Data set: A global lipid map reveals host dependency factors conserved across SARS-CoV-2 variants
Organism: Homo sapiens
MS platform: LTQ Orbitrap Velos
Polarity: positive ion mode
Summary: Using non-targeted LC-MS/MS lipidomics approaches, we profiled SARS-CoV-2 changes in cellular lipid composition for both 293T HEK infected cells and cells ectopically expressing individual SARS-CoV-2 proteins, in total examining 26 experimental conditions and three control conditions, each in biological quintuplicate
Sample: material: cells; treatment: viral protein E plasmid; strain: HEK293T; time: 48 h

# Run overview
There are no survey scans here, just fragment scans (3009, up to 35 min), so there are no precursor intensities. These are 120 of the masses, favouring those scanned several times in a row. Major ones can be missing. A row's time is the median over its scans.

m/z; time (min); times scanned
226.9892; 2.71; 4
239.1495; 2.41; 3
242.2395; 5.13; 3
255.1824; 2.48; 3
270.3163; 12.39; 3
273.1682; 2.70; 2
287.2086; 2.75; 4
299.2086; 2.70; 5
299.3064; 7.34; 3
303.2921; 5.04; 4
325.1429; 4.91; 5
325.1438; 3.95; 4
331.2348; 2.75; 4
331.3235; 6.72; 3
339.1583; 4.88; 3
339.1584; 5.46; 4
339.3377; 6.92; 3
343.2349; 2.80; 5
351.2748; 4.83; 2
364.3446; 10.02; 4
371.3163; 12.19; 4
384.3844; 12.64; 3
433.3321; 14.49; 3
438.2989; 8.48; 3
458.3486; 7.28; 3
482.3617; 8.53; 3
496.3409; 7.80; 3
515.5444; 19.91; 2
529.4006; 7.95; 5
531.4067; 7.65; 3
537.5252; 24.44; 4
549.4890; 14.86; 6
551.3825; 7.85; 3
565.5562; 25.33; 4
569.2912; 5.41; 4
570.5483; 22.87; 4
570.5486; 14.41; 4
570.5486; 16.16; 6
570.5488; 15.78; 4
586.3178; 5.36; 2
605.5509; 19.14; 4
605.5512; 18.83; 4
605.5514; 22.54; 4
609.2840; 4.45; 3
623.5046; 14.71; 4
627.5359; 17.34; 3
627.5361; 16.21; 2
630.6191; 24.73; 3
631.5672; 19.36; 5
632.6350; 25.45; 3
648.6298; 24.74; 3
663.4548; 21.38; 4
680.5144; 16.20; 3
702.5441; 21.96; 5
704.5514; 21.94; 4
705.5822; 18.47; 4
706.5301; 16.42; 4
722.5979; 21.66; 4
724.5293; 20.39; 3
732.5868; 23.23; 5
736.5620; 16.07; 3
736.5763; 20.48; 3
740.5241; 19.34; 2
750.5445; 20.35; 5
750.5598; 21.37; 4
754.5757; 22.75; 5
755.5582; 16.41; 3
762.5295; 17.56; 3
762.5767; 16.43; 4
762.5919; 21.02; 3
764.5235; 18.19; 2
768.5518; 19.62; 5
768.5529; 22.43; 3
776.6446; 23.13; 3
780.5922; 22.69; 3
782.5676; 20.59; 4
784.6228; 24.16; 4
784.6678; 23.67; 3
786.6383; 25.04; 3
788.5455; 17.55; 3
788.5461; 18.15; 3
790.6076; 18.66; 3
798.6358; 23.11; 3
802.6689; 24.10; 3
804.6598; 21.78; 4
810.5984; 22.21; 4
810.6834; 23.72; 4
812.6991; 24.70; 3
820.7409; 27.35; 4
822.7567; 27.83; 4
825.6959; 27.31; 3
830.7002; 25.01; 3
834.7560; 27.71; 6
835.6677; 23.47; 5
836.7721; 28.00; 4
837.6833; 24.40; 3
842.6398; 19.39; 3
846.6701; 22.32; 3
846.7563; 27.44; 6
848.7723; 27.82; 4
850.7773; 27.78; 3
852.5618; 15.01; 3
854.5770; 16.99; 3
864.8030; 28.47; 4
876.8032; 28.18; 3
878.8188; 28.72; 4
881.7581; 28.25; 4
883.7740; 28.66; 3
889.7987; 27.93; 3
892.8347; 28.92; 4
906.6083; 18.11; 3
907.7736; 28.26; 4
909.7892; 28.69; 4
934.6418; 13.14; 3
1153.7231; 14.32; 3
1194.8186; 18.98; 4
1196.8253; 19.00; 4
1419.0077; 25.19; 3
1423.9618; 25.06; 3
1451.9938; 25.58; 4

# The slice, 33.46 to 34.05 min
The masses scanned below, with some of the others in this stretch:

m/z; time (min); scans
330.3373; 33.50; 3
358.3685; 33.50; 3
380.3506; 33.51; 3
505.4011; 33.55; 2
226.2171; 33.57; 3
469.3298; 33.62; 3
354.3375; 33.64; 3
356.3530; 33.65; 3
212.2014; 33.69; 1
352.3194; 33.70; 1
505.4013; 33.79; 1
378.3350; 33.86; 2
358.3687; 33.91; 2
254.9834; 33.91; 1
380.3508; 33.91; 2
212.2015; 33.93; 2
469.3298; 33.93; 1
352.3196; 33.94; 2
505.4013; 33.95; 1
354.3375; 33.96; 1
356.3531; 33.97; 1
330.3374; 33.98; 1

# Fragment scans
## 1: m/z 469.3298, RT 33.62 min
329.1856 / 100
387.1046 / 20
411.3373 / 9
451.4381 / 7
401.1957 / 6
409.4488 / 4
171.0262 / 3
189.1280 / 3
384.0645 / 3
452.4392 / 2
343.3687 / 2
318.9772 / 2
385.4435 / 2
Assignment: Ion formula probably C28H46NaO4+. This scan alone may not settle the call. Much of the strong signal is not assigned to this ion.

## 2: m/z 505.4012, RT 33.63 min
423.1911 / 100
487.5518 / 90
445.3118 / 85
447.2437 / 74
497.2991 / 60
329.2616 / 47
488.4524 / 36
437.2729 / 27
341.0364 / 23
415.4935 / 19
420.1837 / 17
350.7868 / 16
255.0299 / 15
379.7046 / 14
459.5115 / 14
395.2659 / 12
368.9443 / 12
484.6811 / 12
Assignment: Ion formula probably C30H53N2O4+. This scan alone may not settle the call. Much of the strong signal is not assigned to this ion.

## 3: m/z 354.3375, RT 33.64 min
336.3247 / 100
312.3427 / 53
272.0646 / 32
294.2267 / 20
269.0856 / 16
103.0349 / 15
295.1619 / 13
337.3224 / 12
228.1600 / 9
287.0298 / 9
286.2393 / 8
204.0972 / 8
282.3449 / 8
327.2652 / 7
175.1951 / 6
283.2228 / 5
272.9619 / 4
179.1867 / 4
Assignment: Ion formula probably C22H44NO2+. Much of the strong signal is not assigned to this ion.

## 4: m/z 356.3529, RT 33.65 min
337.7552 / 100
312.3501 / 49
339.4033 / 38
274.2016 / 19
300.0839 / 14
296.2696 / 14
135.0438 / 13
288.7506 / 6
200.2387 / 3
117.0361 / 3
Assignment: Composition C22H46NO2+; not identified further. Much of the strong signal is not assigned to this ion.

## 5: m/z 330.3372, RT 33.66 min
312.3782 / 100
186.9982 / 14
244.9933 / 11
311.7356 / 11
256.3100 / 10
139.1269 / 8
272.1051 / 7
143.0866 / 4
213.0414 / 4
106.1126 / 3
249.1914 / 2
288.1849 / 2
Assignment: Ion formula probably C20H44NO2+. Much of the strong signal is not assigned to this ion.

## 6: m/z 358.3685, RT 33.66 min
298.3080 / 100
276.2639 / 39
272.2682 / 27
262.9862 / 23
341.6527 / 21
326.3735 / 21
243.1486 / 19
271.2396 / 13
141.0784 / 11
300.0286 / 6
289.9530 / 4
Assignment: Ion formula probably C22H48NO2+.

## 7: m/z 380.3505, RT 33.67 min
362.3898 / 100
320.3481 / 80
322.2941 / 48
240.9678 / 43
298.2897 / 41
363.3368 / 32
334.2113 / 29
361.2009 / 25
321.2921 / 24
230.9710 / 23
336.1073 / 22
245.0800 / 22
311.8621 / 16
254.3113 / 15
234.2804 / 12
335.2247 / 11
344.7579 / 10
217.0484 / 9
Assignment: Ion formula probably C22H47NNaO2+. Another ion of the same compound would help confirm this. Much of the strong signal is not assigned to this ion.

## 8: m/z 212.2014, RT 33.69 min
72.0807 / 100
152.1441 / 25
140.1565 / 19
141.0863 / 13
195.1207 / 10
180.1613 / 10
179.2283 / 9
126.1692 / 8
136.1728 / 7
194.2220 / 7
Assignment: Ion formula probably C13H26NO+. (p = 0.87).
Peak assignments:
  152.1441 C10H18N+ (C3H8O lost)
  72.0807 C4H10N+

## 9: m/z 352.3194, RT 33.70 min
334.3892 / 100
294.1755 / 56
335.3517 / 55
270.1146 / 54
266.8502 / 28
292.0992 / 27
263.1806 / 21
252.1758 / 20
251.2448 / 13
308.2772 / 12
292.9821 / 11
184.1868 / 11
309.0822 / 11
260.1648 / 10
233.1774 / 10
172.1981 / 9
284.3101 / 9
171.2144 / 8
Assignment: Composition C20H43NNaO2+; not identified further. Another ion of the same compound would help confirm this. Much of the strong signal is not assigned to this ion.

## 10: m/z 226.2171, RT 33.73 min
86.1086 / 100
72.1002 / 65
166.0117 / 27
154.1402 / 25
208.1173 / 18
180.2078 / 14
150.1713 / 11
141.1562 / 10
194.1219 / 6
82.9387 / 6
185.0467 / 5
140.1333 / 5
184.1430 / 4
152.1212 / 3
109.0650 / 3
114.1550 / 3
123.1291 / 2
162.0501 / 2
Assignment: Ion formula probably C14H28NO+. Much of the strong signal is not assigned to this ion.

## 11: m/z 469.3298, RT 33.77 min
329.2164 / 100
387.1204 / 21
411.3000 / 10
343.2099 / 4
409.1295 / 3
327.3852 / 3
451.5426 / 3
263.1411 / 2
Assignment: Ion formula probably C28H46NaO4+. This scan alone may not settle the call. Much of the strong signal is not assigned to this ion.

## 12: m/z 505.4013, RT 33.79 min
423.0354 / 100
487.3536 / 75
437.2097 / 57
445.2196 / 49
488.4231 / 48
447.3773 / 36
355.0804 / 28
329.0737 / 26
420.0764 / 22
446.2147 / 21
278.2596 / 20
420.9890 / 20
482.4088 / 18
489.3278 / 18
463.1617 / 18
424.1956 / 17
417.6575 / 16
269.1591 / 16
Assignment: Ion formula probably C30H53N2O4+. This scan alone may not settle the call. Much of the strong signal is not assigned to this ion.

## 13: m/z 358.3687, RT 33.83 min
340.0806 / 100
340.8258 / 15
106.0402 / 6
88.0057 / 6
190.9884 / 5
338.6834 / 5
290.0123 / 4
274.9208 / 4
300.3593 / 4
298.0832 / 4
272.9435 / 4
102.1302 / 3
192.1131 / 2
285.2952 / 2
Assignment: Ion formula probably C22H48NO2+.

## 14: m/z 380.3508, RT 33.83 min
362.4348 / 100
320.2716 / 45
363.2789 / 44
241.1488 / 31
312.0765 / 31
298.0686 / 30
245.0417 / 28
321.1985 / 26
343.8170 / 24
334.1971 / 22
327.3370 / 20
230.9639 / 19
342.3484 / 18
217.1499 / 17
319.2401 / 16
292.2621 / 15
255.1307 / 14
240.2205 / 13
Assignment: Ion formula probably C22H47NNaO2+. Another ion of the same compound would help confirm this. Much of the strong signal is not assigned to this ion.

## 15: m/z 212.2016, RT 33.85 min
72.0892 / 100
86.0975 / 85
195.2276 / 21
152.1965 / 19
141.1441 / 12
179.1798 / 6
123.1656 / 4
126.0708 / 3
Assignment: Ion formula probably C13H26NO+. This scan alone may not settle the call. Much of the strong signal is not assigned to this ion.

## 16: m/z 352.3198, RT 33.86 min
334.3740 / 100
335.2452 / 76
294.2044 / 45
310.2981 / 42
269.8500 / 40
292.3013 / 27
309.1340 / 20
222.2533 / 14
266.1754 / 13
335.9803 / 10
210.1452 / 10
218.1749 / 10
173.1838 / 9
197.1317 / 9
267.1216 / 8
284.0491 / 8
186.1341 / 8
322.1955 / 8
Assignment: Ion formula probably C20H43NNaO2+. Another ion of the same compound would help confirm this. Much of the strong signal is not assigned to this ion.

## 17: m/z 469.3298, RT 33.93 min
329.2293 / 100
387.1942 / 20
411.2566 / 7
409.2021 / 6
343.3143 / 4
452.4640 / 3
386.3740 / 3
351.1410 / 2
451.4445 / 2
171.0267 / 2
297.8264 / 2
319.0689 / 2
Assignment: Ion formula probably C28H46NaO4+. This scan alone may not settle the call.

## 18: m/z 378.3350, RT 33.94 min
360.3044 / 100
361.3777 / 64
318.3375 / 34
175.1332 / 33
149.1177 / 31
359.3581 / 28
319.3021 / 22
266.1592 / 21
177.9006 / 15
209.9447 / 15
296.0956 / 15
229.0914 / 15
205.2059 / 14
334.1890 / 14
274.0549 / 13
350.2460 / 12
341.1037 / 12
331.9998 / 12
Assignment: Ion formula probably C22H45NNaO2+. Another ion of the same compound would help confirm this. Much of the strong signal is not assigned to this ion.

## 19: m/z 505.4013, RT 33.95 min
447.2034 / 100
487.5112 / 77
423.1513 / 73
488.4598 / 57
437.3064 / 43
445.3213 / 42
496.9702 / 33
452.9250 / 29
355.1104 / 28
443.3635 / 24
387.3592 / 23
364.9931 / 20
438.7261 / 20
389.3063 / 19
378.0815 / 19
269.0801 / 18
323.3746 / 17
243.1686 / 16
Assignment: Ion formula probably C30H53N2O4+. This scan alone may not settle the call. Much of the strong signal is not assigned to this ion.

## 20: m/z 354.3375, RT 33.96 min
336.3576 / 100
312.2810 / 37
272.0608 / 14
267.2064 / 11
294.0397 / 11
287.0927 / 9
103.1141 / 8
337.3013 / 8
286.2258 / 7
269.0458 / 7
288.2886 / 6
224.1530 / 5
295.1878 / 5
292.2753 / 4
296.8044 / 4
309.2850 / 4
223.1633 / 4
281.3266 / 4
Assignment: Ion formula probably C22H44NO2+. Much of the strong signal is not assigned to this ion.

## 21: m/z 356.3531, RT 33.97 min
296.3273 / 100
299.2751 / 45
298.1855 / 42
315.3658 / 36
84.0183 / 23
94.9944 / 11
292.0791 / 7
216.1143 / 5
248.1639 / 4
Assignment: Ion formula probably C22H46NO2+. Much of the strong signal is not assigned to this ion.

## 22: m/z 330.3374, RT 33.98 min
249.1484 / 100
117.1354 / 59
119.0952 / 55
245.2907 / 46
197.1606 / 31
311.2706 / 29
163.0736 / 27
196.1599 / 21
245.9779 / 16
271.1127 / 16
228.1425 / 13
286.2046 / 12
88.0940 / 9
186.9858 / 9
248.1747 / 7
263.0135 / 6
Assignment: Ion formula probably C20H44NO2+. Much of the strong signal is not assigned to this ion.

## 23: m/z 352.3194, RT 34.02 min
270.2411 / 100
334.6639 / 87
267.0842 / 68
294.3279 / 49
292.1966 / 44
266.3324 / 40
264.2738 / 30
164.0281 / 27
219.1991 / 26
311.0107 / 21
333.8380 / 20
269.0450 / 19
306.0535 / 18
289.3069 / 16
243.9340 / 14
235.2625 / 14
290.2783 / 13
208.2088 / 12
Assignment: Ion formula probably C20H43NNaO2+. Another ion of the same compound would help confirm this. Much of the strong signal is not assigned to this ion.

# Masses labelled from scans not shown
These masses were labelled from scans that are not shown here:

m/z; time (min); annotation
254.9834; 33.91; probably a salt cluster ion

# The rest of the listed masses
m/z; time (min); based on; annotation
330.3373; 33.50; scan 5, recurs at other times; tentatively C20H44NO2+ (the spectrum may be mixed) (perhaps background, or a peak's tail)
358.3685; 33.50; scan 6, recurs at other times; tentatively C22H48NO2+ (perhaps background, or a peak's tail)
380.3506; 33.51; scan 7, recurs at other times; tentatively C22H47NNaO2+ (the spectrum may be mixed) (perhaps background, or a peak's tail)
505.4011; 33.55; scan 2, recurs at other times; tentatively C30H53N2O4+ (the spectrum may be mixed) (perhaps background, or a peak's tail)
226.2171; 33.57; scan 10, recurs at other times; tentatively C14H28NO+ (the spectrum may be mixed) (perhaps background, or a peak's tail)
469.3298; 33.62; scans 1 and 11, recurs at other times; tentatively C28H46NaO4+ (the spectrum may be mixed) (perhaps background, or a peak's tail)
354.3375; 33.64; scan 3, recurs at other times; tentatively C22H44NO2+ (the spectrum may be mixed) (perhaps background, or a peak's tail)
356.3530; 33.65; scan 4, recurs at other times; probably C22H46NO2+ (the spectrum may be mixed) (perhaps background, or a peak's tail)
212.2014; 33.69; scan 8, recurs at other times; tentatively C13H26NO+ (perhaps background, or a peak's tail)
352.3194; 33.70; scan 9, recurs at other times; probably C20H43NNaO2+ (the spectrum may be mixed) (perhaps background, or a peak's tail)
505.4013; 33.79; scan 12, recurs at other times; tentatively C30H53N2O4+ (the spectrum may be mixed) (perhaps background, or a peak's tail)
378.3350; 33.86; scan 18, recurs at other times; tentatively C22H45NNaO2+ (the spectrum may be mixed) (perhaps background, or a peak's tail)
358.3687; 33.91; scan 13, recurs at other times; tentatively C22H48NO2+ (perhaps background, or a peak's tail)
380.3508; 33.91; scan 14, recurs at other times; tentatively C22H47NNaO2+ (the spectrum may be mixed) (perhaps background, or a peak's tail)
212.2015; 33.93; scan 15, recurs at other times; tentatively C13H26NO+ (the spectrum may be mixed) (perhaps background, or a peak's tail)
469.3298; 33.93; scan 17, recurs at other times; tentatively C28H46NaO4+ (perhaps background, or a peak's tail)
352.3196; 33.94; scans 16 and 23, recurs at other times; tentatively C20H43NNaO2+ (the spectrum may be mixed) (perhaps background, or a peak's tail)
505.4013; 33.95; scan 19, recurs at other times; tentatively C30H53N2O4+ (the spectrum may be mixed) (perhaps background, or a peak's tail)
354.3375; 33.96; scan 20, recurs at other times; tentatively C22H44NO2+ (the spectrum may be mixed) (perhaps background, or a peak's tail)
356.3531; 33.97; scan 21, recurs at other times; tentatively C22H46NO2+ (the spectrum may be mixed) (perhaps background, or a peak's tail)
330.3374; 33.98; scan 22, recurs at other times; tentatively C20H44NO2+ (the spectrum may be mixed) (perhaps background, or a peak's tail)